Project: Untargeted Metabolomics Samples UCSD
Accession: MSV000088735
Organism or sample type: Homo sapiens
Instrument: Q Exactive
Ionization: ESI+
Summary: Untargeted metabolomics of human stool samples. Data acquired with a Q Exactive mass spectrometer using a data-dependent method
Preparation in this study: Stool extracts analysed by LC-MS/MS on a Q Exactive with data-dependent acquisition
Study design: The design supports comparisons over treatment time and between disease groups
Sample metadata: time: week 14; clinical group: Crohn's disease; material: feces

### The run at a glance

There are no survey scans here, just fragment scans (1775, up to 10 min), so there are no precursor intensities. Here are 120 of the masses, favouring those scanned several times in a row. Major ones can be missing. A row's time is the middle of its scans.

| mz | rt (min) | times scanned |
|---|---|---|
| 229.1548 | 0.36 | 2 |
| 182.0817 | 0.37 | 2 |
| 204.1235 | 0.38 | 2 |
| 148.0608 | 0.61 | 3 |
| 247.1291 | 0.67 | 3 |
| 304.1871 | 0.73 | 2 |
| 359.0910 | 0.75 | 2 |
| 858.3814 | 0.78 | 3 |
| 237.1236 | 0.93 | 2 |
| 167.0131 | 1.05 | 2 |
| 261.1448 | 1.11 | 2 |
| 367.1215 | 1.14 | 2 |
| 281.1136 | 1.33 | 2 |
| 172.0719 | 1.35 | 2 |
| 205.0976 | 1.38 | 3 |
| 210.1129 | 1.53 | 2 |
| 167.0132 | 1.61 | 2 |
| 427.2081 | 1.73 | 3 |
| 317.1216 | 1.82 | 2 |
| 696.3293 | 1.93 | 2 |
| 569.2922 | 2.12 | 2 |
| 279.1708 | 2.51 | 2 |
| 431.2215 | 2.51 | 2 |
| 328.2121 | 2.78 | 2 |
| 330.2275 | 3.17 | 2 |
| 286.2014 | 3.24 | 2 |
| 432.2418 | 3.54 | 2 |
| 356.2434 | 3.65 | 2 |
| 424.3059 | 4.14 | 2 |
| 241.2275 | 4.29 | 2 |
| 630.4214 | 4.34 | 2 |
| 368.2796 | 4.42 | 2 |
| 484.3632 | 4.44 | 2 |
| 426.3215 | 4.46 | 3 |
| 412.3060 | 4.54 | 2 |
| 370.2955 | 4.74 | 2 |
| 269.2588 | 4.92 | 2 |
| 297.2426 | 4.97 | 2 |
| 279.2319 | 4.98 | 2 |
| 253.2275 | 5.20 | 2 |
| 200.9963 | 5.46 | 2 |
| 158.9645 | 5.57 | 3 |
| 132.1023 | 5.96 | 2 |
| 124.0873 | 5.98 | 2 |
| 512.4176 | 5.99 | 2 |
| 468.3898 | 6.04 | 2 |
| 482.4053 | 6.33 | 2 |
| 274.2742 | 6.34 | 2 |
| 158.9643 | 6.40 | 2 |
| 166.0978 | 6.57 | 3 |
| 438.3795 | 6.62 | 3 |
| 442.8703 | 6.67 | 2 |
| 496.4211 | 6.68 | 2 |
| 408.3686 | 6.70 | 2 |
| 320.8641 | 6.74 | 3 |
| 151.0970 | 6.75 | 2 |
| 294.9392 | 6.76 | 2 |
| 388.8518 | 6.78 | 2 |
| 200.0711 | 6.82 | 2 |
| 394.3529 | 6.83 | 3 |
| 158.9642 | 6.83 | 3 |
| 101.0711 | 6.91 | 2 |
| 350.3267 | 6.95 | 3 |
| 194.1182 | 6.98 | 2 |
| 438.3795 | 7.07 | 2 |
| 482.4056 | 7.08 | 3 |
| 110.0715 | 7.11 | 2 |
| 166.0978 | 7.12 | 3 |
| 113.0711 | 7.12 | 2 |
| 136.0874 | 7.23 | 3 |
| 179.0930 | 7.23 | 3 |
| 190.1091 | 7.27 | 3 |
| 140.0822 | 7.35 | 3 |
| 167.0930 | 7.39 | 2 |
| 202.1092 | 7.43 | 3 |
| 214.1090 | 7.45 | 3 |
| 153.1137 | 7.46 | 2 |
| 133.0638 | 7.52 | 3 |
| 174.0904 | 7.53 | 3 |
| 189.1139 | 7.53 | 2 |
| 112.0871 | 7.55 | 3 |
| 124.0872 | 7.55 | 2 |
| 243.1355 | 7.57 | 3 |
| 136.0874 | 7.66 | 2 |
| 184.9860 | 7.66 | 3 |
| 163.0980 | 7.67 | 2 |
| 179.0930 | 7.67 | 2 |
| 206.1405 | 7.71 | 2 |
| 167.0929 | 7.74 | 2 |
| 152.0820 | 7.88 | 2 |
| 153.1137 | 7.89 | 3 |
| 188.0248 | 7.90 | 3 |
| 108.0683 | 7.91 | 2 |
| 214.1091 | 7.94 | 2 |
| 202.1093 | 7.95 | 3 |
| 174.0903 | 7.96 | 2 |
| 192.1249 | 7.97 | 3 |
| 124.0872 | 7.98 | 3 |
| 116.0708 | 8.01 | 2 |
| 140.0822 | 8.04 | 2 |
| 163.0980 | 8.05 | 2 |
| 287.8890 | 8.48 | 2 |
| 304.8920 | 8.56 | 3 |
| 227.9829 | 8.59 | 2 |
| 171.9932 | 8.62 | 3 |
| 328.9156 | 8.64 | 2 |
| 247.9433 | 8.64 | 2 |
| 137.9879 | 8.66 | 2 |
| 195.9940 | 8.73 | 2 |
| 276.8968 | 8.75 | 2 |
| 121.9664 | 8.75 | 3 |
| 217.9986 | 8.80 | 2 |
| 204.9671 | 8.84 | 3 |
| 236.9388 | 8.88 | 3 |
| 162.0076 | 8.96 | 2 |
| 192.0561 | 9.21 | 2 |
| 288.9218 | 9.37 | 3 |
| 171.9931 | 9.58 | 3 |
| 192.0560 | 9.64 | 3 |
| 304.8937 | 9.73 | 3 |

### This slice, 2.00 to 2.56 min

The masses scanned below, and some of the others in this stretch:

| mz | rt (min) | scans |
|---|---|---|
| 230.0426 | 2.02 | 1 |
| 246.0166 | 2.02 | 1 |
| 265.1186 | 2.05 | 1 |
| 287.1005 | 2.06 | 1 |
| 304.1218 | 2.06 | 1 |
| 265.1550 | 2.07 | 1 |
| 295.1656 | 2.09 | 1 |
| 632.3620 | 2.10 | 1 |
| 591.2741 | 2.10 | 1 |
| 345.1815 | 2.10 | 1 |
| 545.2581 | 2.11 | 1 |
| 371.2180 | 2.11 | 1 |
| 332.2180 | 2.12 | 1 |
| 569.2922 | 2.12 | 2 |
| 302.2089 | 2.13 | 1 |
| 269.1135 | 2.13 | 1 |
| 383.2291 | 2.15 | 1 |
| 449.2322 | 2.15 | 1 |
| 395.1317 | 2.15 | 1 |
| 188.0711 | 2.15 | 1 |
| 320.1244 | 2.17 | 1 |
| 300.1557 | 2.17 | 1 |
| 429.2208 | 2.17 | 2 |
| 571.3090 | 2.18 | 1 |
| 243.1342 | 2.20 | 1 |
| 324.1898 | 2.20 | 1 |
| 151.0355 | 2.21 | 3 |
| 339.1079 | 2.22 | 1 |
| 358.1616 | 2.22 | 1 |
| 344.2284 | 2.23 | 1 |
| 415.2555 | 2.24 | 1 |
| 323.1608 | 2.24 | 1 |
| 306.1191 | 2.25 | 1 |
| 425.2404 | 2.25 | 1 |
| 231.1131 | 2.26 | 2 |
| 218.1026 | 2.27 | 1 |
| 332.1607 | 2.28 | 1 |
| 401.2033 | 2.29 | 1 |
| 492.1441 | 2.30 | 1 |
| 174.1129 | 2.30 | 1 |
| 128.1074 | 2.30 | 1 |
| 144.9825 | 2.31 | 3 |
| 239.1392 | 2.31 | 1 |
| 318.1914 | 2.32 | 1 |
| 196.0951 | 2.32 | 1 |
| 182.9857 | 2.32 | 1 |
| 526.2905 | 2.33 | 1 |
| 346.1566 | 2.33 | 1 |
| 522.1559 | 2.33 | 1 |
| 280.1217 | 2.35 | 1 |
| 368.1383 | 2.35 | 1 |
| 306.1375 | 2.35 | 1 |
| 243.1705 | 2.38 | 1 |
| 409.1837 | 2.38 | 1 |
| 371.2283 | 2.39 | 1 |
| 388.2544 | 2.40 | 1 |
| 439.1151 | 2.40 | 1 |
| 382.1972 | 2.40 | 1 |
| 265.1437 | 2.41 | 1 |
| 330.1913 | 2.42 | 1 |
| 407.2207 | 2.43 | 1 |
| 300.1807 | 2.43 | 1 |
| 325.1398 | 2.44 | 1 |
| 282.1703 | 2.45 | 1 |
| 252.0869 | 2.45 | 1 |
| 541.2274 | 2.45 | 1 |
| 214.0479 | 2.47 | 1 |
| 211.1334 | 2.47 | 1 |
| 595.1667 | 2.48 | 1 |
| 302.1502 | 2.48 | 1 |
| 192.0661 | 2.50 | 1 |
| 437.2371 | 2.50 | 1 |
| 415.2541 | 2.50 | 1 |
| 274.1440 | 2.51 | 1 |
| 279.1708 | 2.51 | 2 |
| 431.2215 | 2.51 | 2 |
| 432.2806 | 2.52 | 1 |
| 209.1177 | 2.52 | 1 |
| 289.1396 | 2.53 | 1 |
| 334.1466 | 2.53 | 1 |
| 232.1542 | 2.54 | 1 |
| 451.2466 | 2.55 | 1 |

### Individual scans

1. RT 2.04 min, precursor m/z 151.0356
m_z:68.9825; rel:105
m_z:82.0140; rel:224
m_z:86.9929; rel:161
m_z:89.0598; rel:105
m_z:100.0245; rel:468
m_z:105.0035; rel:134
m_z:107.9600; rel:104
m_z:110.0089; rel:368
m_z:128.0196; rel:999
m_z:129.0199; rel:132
Probably not a sample metabolite as such: magnesium adduct ion, MgC5H7N2O2+.

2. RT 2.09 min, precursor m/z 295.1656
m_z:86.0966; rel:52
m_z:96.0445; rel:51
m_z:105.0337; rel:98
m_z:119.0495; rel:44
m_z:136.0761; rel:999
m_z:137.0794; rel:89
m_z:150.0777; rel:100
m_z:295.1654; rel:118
C15H22N2O4, seen as [M+H]+. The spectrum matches H-Tyr-Leu-OH, CC(C)CC(NC(=O)C(N)Cc1ccc(O)cc1)C(=O)O (MSI level 2). Ambiguous: H-Tyr-Ile-OH (CCC(C)C(NC(=O)C(N)Cc1ccc(O)cc1)C(=O)O) fits too.
Assigned peaks: 86.0966 C5H12N+; 119.0495 C8H7O+; 136.0761 C8H10NO+; 295.1654 C15H23N2O4+ precursor

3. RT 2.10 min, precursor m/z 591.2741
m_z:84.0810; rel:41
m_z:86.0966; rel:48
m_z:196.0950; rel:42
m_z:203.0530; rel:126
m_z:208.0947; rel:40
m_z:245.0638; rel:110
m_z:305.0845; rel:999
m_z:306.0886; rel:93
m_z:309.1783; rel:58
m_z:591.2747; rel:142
Tentative composition C24H44N2NaO13+.
Assigned peaks: 84.0810 C5H10N+; 86.0966 C5H12N+; 196.0950 C8H15NNaO3+; 203.0530 C6H12NaO6+; 208.0947 C9H15NNaO3+; 245.0638 C8H14NaO7+; 305.0845 C10H18NaO9+; 309.1783 C14H26N2NaO4+; 591.2747 C24H44N2NaO13+ precursor

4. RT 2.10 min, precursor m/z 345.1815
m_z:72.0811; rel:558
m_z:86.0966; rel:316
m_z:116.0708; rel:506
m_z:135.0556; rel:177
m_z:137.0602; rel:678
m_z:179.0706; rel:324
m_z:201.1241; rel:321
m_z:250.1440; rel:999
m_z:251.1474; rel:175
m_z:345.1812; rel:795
Tentative composition C19H25N2O4+.
Assigned peaks: 72.0811 C4H10N+; 86.0966 C5H12N+; 116.0708 C5H10NO2+; 135.0556 C7H7N2O+; 137.0602 C8H9O2+; 179.0706 C10H11O3+; 201.1241 C9H17N2O3+; 250.1440 C14H20NO3+ (C5H5NO lost); 345.1812 C19H25N2O4+ precursor

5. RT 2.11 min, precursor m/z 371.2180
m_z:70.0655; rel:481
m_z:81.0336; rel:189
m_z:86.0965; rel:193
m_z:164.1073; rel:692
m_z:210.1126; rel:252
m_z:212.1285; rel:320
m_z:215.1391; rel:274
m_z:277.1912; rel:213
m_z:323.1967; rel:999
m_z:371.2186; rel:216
Tentative composition C18H31N2O6+.
Assigned peaks: 70.0655 C4H8N+; 81.0336 C5H5O+; 86.0965 C5H12N+; 164.1073 C10H14NO+; 210.1126 C11H16NO3+; 212.1285 C11H18NO3+; 215.1391 C10H19N2O3+; 277.1912 C16H25N2O2+ (C2H6O4 lost); 323.1967 C17H27N2O4+ (CH4O2 lost); 371.2186 C18H31N2O6+ precursor

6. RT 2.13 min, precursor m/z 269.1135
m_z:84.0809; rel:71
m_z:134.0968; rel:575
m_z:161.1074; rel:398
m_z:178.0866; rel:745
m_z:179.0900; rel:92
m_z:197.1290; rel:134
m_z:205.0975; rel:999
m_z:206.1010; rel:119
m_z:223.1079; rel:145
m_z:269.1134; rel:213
Likely formula C12H16N2O5 ([M+H]+, ion C12H17N2O5+). Likely class: Carboxylic acids and derivatives.
Structure candidates for C12H16N2O5 [M+H]+, most likely first: NC(CCCCn1c(C=O)ccc1C(=O)O)C(=O)O (in silico) 0.18; other 0.82
Assigned peaks: 84.0809 C5H10N+; 134.0968 C9H12N+; 161.1074 C10H13N2+; 178.0866 C10H12NO2+ (C2H5NO3 lost); 197.1290 C10H17N2O2+ (C2O3 lost); 205.0975 C11H13N2O2+ (CH2O2 + H2O lost); 223.1079 C11H15N2O3+ (CH2O2 lost); 269.1134 C12H17N2O5+ precursor

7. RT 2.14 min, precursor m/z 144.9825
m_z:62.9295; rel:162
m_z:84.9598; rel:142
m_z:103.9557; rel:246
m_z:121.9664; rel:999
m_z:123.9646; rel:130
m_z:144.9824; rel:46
Reads as inorganic or metal-containing ion.

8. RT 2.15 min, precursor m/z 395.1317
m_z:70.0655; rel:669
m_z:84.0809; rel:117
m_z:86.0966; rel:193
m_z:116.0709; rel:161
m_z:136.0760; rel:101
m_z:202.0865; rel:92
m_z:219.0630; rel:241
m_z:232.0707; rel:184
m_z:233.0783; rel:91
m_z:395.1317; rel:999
Tentative composition C15H19N6O7+. This ion alone may not settle the call.
Assigned peaks: 70.0655 C4H8N+; 84.0809 C5H10N+; 86.0966 C5H12N+; 116.0709 C5H10NO2+; 136.0760 C8H10NO+; 202.0865 C12H12NO2+; 219.0630 C8H7N6O2+; 232.0707 C9H8N6O2+•; 233.0783 C9H9N6O2+; 395.1317 C15H19N6O7+ precursor

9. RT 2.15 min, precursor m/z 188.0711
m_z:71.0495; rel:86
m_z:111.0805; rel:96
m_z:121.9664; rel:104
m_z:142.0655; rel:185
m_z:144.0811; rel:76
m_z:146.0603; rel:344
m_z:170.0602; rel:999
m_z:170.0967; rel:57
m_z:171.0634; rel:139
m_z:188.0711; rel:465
The ion is C11H10NO2+. May be an in-source fragment.
Assigned peaks: 142.0655 C10H8N+ (CH2O2 lost); 144.0811 C10H10N+ (CO2 lost); 146.0603 C9H8NO+ (C2H2O lost); 170.0602 C11H8NO+ (H2O lost); 188.0711 C11H10NO2+ precursor

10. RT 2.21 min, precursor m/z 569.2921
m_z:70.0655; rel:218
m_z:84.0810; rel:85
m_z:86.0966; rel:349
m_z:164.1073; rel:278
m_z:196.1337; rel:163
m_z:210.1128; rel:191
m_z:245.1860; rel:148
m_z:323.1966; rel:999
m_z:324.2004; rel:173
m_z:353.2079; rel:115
Precursor loses C12H20O10 to 245.1860. Low-mass fragments fit 164.1073 C10H14NO+, 86.0966 C5H12N+, 84.0810 C5H10N+, 70.0655 C4H8N+.

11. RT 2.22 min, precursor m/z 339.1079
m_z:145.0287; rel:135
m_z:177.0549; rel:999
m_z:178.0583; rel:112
The ion is C16H19O8+. Likely class: Cinnamic acids and derivatives.
Assigned peaks: 145.0287 C9H5O2+; 177.0549 C10H9O3+

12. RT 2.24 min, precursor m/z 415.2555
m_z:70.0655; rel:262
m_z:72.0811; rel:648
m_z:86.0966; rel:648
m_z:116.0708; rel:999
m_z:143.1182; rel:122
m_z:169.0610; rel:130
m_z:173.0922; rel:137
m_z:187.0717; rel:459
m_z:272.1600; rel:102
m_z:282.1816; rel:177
Likely formula C19H34N4O6 ([M+H]+, ion C19H35N4O6+).
Structure candidates for C19H34N4O6 [M+H]+, most likely first: CCC(C)C(NC(=O)C(CO)NC(=O)C(N)C(C)C)C(=O)N1CCCC1C(=O)O (in silico) 0.06; CC(C)CC(NC(=O)C(CO)NC(=O)C(N)C(C)C)C(=O)N1CCCC1C(=O)O (in silico) 0.05; other 0.89
Assigned peaks: 70.0655 C4H8N+; 72.0811 C4H10N+; 86.0966 C5H12N+; 116.0708 C5H10NO2+; 143.1182 C7H15N2O+; 169.0610 C7H9N2O3+; 173.0922 C7H13N2O3+; 187.0717 C7H11N2O4+; 282.1816 C14H24N3O3+

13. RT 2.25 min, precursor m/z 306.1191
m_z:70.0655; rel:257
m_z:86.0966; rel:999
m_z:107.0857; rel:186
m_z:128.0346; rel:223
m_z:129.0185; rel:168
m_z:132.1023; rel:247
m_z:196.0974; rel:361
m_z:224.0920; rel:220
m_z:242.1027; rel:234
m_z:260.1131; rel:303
The ion is C12H20NO8+.
Assigned peaks: 70.0655 C4H8N+; 86.0966 C5H12N+; 107.0857 C8H11+; 128.0346 C5H6NO3+; 129.0185 C5H5O4+; 132.1023 C6H14NO2+; 196.0974 C10H14NO3+; 224.0920 C11H14NO4+; 242.1027 C11H16NO5+ (CH2O2 + H2O lost); 260.1131 C11H18NO6+ (CH2O2 lost)

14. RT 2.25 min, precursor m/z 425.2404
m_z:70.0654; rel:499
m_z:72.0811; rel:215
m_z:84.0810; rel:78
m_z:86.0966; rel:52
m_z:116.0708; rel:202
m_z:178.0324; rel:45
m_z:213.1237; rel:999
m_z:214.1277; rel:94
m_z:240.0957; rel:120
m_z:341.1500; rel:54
The ion is C20H33N4O6+.
Assigned peaks: 70.0654 C4H8N+; 72.0811 C4H10N+; 84.0810 C5H10N+; 86.0966 C5H12N+; 116.0708 C5H10NO2+; 213.1237 C10H17N2O3+

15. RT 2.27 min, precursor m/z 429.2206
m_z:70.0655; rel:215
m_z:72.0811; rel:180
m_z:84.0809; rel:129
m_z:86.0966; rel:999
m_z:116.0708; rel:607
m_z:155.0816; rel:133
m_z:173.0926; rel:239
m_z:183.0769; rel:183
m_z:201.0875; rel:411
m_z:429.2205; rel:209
Likely formula C18H34N2O8 ([M+Na]+, ion C18H34N2NaO8+). This scan alone may not settle the call.
Assigned peaks: 70.0655 C4H8N+; 72.0811 C4H10N+; 84.0809 C5H10N+; 86.0966 C5H12N+; 116.0708 C5H10NO2+; 155.0816 C7H11N2O2+; 173.0926 C7H13N2O3+; 183.0769 C8H11N2O3+; 201.0875 C8H13N2O4+; 429.2205 C18H34N2NaO8+ precursor

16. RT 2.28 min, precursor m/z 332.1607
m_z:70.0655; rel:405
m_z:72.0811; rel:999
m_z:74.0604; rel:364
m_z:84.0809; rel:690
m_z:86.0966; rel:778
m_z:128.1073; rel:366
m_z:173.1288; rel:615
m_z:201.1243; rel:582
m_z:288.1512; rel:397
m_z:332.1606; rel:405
Tentative composition C17H22N3O4+.
Assigned peaks: 70.0655 C4H8N+; 72.0811 C4H10N+; 74.0604 C3H8NO+; 84.0809 C5H10N+; 86.0966 C5H12N+; 128.1073 C7H14NO+; 173.1288 C8H17N2O2+; 201.1243 C9H17N2O3+; 332.1606 C17H22N3O4+ precursor

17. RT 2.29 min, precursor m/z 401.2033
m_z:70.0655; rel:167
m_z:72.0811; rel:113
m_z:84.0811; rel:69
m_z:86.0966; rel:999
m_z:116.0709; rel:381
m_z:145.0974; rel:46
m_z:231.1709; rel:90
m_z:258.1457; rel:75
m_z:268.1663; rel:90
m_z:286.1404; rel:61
Likely formula C17H28N4O7 ([M+H]+, ion C17H29N4O7+).
Assigned peaks: 70.0655 C4H8N+; 72.0811 C4H10N+; 84.0811 C5H10N+; 86.0966 C5H12N+; 116.0709 C5H10NO2+; 145.0974 C6H13N2O2+; 231.1709 C11H23N2O3+; 258.1457 C11H20N3O4+; 268.1663 C13H22N3O3+; 286.1404 C12H20N3O5+

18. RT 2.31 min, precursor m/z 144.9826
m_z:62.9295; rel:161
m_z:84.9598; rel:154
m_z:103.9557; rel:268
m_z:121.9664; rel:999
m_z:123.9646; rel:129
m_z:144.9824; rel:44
Reads as inorganic or metal-containing ion.

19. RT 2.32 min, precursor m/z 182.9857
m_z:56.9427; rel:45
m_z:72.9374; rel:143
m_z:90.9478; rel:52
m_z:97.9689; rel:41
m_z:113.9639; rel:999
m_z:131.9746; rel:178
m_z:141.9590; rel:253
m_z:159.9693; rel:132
Reads as inorganic or metal-containing ion.

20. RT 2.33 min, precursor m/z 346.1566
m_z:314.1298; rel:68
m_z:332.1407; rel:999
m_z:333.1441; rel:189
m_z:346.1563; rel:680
[M+H]+ of C18H20FN3O3; best candidate, uncertain: COC(=O)c1cn(C2CC2)c2cc(N3CCNCC3)c(F)cc2c1=O. Likely class: Quinolines and derivatives.
Structure candidates for C18H20FN3O3 [M+H]+, most likely first: COC(=O)c1cn(C2CC2)c2cc(N3CCNCC3)c(F)cc2c1=O 0.70; CCn1cc(C(=O)OC)c(=O)c2cc(F)c(N3C=CNC(C)C3)cc21 0.04; other 0.26
Assigned peaks: 314.1298 C17H17FN3O2+ (CH4O lost); 332.1407 C17H19FN3O3+ (CH2 lost); 346.1563 C18H21FN3O3+ precursor

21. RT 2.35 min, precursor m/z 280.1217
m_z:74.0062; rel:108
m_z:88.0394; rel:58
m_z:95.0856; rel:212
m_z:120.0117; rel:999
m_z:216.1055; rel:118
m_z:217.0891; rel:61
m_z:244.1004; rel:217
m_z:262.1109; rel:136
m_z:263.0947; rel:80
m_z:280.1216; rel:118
Likely formula C11H21NO5S ([M+H]+, ion C11H22NO5S+). Likely class: Carboxylic acids and derivatives.
Structure candidates for C11H21NO5S [M+H]+, most likely first: CCCCCC(O)C(SCC(N)C(=O)O)C(=O)O (in silico) 0.15; other 0.85
Assigned peaks: 74.0062 C2H4NS+; 88.0394 C3H6NO2+; 95.0856 C7H11+; 120.0117 C3H6NO2S+; 216.1055 C10H18NO2S+ (CH2O2 + H2O lost); 217.0891 C10H17O3S+ (CH5NO2 lost); 244.1004 C11H18NO3S+ (2 H2O lost); 262.1109 C11H20NO4S+ (H2O lost); 263.0947 C11H19O5S+ (NH3 lost); 280.1216 C11H22NO5S+ precursor

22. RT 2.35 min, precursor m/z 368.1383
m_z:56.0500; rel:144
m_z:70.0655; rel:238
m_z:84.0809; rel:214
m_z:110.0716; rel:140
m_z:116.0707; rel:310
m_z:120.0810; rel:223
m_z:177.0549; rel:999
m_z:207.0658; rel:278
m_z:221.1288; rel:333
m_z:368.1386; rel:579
Elutes with scan 20, and together they fit one molecule, C18H20FN3O3, as [M+H]+ there and [M+Na]+ here. [M+Na]+ of C18H20FN3O3; best candidate, uncertain: COC(=O)c1cn(C2CC2)c2cc(N3CCNCC3)c(F)cc2c1=O. Likely class: Quinolines and derivatives. This ion alone may not settle the call.
Assigned peaks: 56.0500 C3H6N+; 70.0655 C4H8N+; 84.0809 C5H10N+; 110.0716 C5H8N3+; 116.0707 C5H10NO2+; 120.0810 C8H10N+; 177.0549 C10H9O3+; 207.0658 C12H10NNaO+•; 221.1288 C12H17N2O2+; 368.1386 C18H20FN3NaO3+ precursor

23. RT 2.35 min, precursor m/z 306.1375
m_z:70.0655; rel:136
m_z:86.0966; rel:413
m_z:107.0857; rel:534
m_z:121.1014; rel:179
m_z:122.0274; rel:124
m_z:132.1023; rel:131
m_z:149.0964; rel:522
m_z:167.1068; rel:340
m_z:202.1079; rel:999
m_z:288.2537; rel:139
Likely formula C13H23NO5S ([M+H]+, ion C13H24NO5S+). Likely class: Carboxylic acids and derivatives.
Assigned peaks: 70.0655 C4H8N+; 86.0966 C5H12N+; 107.0857 C8H11+; 121.1014 C9H13+; 122.0274 C3H8NO2S+; 132.1023 C6H14NO2+; 149.0964 C10H13O+; 167.1068 C10H15O2+; 202.1079 C9H16NO4+

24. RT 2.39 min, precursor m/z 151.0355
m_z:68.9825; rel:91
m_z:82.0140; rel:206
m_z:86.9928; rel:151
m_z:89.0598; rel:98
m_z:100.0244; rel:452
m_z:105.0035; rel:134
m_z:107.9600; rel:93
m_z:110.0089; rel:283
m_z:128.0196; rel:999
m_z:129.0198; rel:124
Probably not a sample metabolite as such: magnesium adduct ion, MgC5H7N2O2+.

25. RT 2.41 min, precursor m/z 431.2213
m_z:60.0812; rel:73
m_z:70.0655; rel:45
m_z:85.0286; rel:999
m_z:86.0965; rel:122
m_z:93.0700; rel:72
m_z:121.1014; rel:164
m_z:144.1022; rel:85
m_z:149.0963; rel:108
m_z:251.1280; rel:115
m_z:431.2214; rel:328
Ranked ion formulas (unconfirmed): C20H35N2O6S+, score 0.51; C23H32ClN4O2+, score 0.08. Top candidate: [M+H]+ of C20H34N2O6S. Under C20H35N2O6S+: fragments: 251.1280 C14H19O4+, 149.0963 C10H13O+, 144.1022 C7H14NO2+, 121.1014 C9H13+, 93.0700 C7H9+, 86.0965 C5H12N+, 85.0286 C4H5O2+, 70.0655 C4H8N+, 60.0812 C3H10N+.

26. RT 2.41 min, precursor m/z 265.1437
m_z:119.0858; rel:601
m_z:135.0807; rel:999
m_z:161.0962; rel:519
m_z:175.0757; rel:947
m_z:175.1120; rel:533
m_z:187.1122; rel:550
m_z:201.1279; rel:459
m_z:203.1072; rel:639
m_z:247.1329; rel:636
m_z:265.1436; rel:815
The ion is C15H21O4+.
Assigned peaks: 119.0858 C9H11+; 135.0807 C9H11O+; 161.0962 C11H13O+; 175.0757 C11H11O2+ (C4H10O2 lost); 175.1120 C12H15O+ (C3H6O3 lost); 187.1122 C13H15O+ (C2H6O3 lost); 201.1279 C14H17O+ (CH2O2 + H2O lost); 203.1072 C13H15O2+ (C2H6O2 lost); 247.1329 C15H19O3+ (H2O lost); 265.1436 C15H21O4+ precursor

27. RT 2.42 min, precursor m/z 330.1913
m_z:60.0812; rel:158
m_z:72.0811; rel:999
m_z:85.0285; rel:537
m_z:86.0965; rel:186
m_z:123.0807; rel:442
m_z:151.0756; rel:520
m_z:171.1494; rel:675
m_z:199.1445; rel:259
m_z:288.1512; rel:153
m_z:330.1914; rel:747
acylcarnitine; CAR 9:2;O2; C16H27NO6; [M+H]+.
Assigned peaks: 60.0812 C3H10N+; 72.0811 C4H10N+; 85.0285 C4H5O2+; 86.0965 C5H12N+; 123.0807 C8H11O+; 151.0756 C9H11O2+; 330.1914 C16H28NO6+ precursor

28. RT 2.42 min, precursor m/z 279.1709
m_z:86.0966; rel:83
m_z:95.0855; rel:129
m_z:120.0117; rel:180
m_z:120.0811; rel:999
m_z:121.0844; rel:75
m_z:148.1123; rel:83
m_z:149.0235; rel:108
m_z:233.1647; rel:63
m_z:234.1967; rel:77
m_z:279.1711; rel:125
[M+H]+ of C15H22N2O3; a weak lead is Phenylalanylisoleucine, CCC(C)C(NC(=O)C(N)Cc1ccccc1)C(=O)O or something close to it. Likely class: Carboxylic acids and derivatives.
Assigned peaks: 86.0966 C5H12N+; 95.0855 C7H11+; 120.0811 C8H10N+; 148.1123 C10H14N+; 149.0235 C8H5O3+; 233.1647 C14H21N2O+ (CH2O2 lost); 279.1711 C15H23N2O3+ precursor

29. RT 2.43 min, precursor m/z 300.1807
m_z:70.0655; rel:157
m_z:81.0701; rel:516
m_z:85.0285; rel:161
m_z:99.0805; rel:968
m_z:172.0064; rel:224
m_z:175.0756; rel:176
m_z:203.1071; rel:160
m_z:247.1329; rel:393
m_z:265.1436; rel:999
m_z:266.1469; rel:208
Likely formula C15H22O5 ([M+NH4]+, ion C15H26NO5+).
Assigned peaks: 81.0701 C6H9+; 85.0285 C4H5O2+; 99.0805 C6H11O+; 203.1071 C13H15O2+; 247.1329 C15H19O3+ (2 H2O + NH3 lost); 265.1436 C15H21O4+ (H2O + NH3 lost)

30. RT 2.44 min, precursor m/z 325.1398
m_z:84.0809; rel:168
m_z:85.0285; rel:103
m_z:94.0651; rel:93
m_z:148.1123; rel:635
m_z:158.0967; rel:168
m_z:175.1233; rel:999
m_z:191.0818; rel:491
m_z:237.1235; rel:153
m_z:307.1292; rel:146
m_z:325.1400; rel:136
Tentative composition C15H21N2O6+.
Assigned peaks: 84.0809 C5H10N+; 85.0285 C4H5O2+; 94.0651 C6H8N+; 148.1123 C10H14N+; 158.0967 C11H12N+; 175.1233 C11H15N2+; 191.0818 C10H11N2O2+; 237.1235 C12H17N2O3+ (C3H4O3 lost); 307.1292 C15H19N2O5+ (H2O lost); 325.1400 C15H21N2O6+ precursor

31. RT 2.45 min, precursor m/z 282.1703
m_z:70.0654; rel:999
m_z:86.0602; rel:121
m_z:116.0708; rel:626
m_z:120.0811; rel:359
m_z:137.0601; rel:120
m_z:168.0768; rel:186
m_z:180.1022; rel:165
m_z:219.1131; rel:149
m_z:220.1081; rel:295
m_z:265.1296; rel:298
Likely formula C15H23NO4 ([M+H]+, ion C15H24NO4+). Likely class: Carboxylic acids and derivatives.
Assigned peaks: 70.0654 C4H8N+; 86.0602 C4H8NO+; 116.0708 C5H10NO2+; 120.0811 C8H10N+; 137.0601 C8H9O2+; 180.1022 C10H14NO2+

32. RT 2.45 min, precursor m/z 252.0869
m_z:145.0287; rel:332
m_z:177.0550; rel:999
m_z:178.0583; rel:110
The ion is C12H14NO5+.
Assigned peaks: 145.0287 C9H5O2+; 177.0550 C10H9O3+ (C2H5NO2 lost)

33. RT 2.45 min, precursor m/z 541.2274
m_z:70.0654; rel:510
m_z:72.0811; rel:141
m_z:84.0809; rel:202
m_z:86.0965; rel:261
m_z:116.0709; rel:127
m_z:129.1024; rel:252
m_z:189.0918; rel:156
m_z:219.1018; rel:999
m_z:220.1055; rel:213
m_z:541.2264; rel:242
Low-mass fragments fit 129.1024 C6H13N2O+, 116.0709 C5H10NO2+, 86.0965 C5H12N+, 84.0809 C5H10N+, 72.0811 C4H10N+, 70.0654 C4H8N+.

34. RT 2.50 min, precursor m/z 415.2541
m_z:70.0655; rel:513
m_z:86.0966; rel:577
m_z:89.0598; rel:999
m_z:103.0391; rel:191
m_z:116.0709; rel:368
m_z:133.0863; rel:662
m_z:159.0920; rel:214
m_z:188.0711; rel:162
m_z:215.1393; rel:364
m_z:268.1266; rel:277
Tentative composition C19H35N4O6+.
Assigned peaks: 70.0655 C4H8N+; 86.0966 C5H12N+; 89.0598 C4H9O2+; 103.0391 C4H7O3+; 116.0709 C5H10NO2+; 133.0863 C6H13O3+; 159.0920 C10H11N2+; 188.0711 C11H10NO2+; 215.1393 C10H19N2O3+

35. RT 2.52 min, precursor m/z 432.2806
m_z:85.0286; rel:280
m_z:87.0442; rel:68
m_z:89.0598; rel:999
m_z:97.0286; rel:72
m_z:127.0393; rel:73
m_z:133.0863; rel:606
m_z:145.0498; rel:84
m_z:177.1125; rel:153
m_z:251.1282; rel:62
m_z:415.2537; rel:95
[M+NH4]+ of C18H38O10, probably Nonaethylene glycol, OCCOCCOCCOCCOCCOCCOCCOCCOCCO. Likely class: Organooxygen compounds.
Structure candidates for C18H38O10 [M+NH4]+, most likely first: Nonaethylene glycol, OCCOCCOCCOCCOCCOCCOCCOCCOCCO 0.83; other 0.17
Assigned peaks: 85.0286 C4H5O2+; 87.0442 C4H7O2+; 89.0598 C4H9O2+ (piece *CCOCCO); 97.0286 C5H5O2+; 127.0393 C6H7O3+; 133.0863 C6H13O3+ (piece *CCOCCOCCO); 145.0498 C6H9O4+; 177.1125 C8H17O4+ (piece *CCOCCOCCOCCO); 415.2537 C18H39O10+ (NH3 lost)

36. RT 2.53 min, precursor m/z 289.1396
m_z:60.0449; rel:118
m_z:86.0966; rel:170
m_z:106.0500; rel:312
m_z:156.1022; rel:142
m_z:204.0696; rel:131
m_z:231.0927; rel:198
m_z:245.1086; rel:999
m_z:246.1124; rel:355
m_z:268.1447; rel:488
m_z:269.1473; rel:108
Tentative composition C12H21N2O6+. The call may need more than this one scan.

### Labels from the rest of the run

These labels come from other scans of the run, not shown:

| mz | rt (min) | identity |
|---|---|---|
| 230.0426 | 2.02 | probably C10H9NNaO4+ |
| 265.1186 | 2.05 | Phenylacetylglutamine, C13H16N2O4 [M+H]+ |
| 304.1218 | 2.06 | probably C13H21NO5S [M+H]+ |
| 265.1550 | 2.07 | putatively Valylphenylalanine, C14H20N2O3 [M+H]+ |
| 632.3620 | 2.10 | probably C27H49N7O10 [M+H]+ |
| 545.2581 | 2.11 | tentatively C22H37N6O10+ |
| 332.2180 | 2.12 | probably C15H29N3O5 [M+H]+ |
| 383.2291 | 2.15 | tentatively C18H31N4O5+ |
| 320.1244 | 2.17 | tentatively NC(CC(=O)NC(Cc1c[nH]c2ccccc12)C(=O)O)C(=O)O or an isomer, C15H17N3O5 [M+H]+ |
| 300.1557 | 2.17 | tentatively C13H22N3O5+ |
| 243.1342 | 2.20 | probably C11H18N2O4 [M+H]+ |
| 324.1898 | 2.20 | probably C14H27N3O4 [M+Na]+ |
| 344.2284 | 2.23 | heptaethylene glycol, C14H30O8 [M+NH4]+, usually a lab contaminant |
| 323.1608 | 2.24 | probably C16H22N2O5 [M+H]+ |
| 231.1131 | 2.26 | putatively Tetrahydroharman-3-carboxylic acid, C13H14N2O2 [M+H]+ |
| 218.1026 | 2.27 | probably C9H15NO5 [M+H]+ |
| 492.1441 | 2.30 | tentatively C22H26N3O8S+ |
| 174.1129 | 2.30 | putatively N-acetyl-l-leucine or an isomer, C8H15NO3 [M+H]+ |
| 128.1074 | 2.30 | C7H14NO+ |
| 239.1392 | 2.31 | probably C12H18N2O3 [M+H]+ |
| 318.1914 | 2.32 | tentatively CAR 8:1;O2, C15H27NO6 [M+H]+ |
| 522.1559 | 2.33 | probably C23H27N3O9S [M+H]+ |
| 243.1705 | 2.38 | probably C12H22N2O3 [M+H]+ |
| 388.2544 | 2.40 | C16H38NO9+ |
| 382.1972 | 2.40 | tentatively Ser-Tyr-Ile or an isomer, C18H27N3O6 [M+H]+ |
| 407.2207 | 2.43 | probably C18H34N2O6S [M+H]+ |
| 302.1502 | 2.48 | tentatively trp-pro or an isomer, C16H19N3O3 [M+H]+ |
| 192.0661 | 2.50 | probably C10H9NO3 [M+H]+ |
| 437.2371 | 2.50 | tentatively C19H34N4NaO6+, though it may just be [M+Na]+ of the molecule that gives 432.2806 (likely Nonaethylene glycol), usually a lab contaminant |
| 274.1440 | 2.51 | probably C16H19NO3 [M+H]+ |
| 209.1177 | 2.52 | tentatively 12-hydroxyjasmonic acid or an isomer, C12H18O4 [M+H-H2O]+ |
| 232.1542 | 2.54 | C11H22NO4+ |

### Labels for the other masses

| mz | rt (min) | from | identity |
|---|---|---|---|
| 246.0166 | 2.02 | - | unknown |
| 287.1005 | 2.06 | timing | probably [M+Na]+ of the molecule that gives 265.1186 (Phenylacetylglutamine) |
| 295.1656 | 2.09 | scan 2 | putatively H-Tyr-Leu-OH or an isomer, C15H22N2O4 [M+H]+ |
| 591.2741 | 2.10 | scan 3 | tentatively C24H44N2NaO13+ |
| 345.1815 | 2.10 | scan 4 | tentatively C19H25N2O4+ |
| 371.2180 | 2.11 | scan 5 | tentatively C18H31N2O6+ |
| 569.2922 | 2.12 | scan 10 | unknown |
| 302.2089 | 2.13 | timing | probably [M+H]+ of the molecule that gives 324.1898 (C14H27N3O4) |
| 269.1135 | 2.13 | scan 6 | probably C12H16N2O5 [M+H]+ |
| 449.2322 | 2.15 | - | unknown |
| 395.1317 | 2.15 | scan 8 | tentatively C15H19N6O7+ |
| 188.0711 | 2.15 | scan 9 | C11H10NO2+ |
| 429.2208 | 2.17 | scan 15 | probably C18H34N2O8 [M+Na]+ |
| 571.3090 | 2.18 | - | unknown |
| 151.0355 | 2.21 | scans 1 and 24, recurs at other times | probably a magnesium adduct ion (perhaps background, or a peak's tail) |
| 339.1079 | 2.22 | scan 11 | C16H19O8+ |
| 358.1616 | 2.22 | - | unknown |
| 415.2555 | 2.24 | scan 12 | probably C19H34N4O6 [M+H]+ |
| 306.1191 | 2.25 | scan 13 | C12H20NO8+ |
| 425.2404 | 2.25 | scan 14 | C20H33N4O6+ |
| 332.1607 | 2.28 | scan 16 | tentatively C17H22N3O4+ |
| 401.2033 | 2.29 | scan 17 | probably C17H28N4O7 [M+H]+ |
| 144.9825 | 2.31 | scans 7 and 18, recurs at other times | probably an inorganic or metal-containing ion (perhaps background, or a peak's tail) |
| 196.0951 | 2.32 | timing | probably [M+Na]+ of the molecule that gives 174.1129 (putatively N-acetyl-l-leucine or an isomer) |
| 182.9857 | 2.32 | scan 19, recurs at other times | probably an inorganic or metal-containing ion (perhaps background, or a peak's tail) |
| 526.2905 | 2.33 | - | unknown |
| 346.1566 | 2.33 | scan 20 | tentatively COC(=O)c1cn(C2CC2)c2cc(N3CCNCC3)c(F)cc2c1=O, C18H20FN3O3 [M+H]+ |
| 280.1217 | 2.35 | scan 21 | probably C11H21NO5S [M+H]+ |
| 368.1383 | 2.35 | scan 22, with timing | probably [M+Na]+ of the molecule that gives 346.1566 (tentatively COC(=O)c1cn(C2CC2)c2cc(N3CCNCC3)c(F)cc2c1=O) |
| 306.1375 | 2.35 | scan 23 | probably C13H23NO5S [M+H]+ |
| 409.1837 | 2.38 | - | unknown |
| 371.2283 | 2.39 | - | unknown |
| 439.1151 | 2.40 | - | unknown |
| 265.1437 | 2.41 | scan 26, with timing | probably [M+H-H2O]+ of the molecule that gives 300.1807 (C15H22O5) |
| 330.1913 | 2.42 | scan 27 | CAR 9:2;O2, C16H27NO6 [M+H]+ |
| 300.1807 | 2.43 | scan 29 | probably C15H22O5 [M+NH4]+ |
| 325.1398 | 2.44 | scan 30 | tentatively C15H21N2O6+ |
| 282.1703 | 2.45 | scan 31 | probably C15H23NO4 [M+H]+ |
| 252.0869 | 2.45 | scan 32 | C12H14NO5+ |
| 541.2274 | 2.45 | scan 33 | unknown |
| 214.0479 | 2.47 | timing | probably [M+Na]+ of the molecule that gives 192.0661 (C10H9NO3) |
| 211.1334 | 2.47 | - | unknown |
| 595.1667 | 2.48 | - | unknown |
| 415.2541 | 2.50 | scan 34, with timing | tentatively C19H35N4O6+, though it may just be [M+H]+ of the molecule that gives 432.2806 (likely Nonaethylene glycol), usually a lab contaminant |
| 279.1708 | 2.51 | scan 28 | tentatively Phenylalanylisoleucine or an isomer, C15H22N2O3 [M+H]+ |
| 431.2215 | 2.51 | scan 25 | unknown |
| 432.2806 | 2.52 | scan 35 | likely Nonaethylene glycol, C18H38O10 [M+NH4]+, usually a lab contaminant |
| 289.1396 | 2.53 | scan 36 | tentatively C12H21N2O6+ |
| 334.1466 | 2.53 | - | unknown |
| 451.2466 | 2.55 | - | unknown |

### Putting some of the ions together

- At 2.05 min, 2 masses probably come from one molecule, Phenylacetylglutamine (C13H16N2O4): 265.1186 [M+H]+ and 287.1005 [M+Na]+.
- At 2.20 min, 2 masses probably come from one molecule, C14H27N3O4: 324.1898 [M+Na]+ and 302.2089 [M+H]+.
- At 2.30 min, 2 masses probably come from one molecule, putatively N-acetyl-l-leucine or an isomer (C8H15NO3): 174.1129 [M+H]+ and 196.0951 [M+Na]+.
- At 2.33 min, 2 masses probably come from one molecule, tentatively COC(=O)c1cn(C2CC2)c2cc(N3CCNCC3)c(F)cc2c1=O (C18H20FN3O3): 346.1566 [M+H]+ and 368.1383 [M+Na]+.
- At 2.43 min, 2 masses probably come from one molecule, C15H22O5: 300.1807 [M+NH4]+ and 265.1437 [M+H-H2O]+.
- At 2.50 min, 2 masses probably come from one molecule, C10H9NO3: 192.0661 [M+H]+ and 214.0479 [M+Na]+.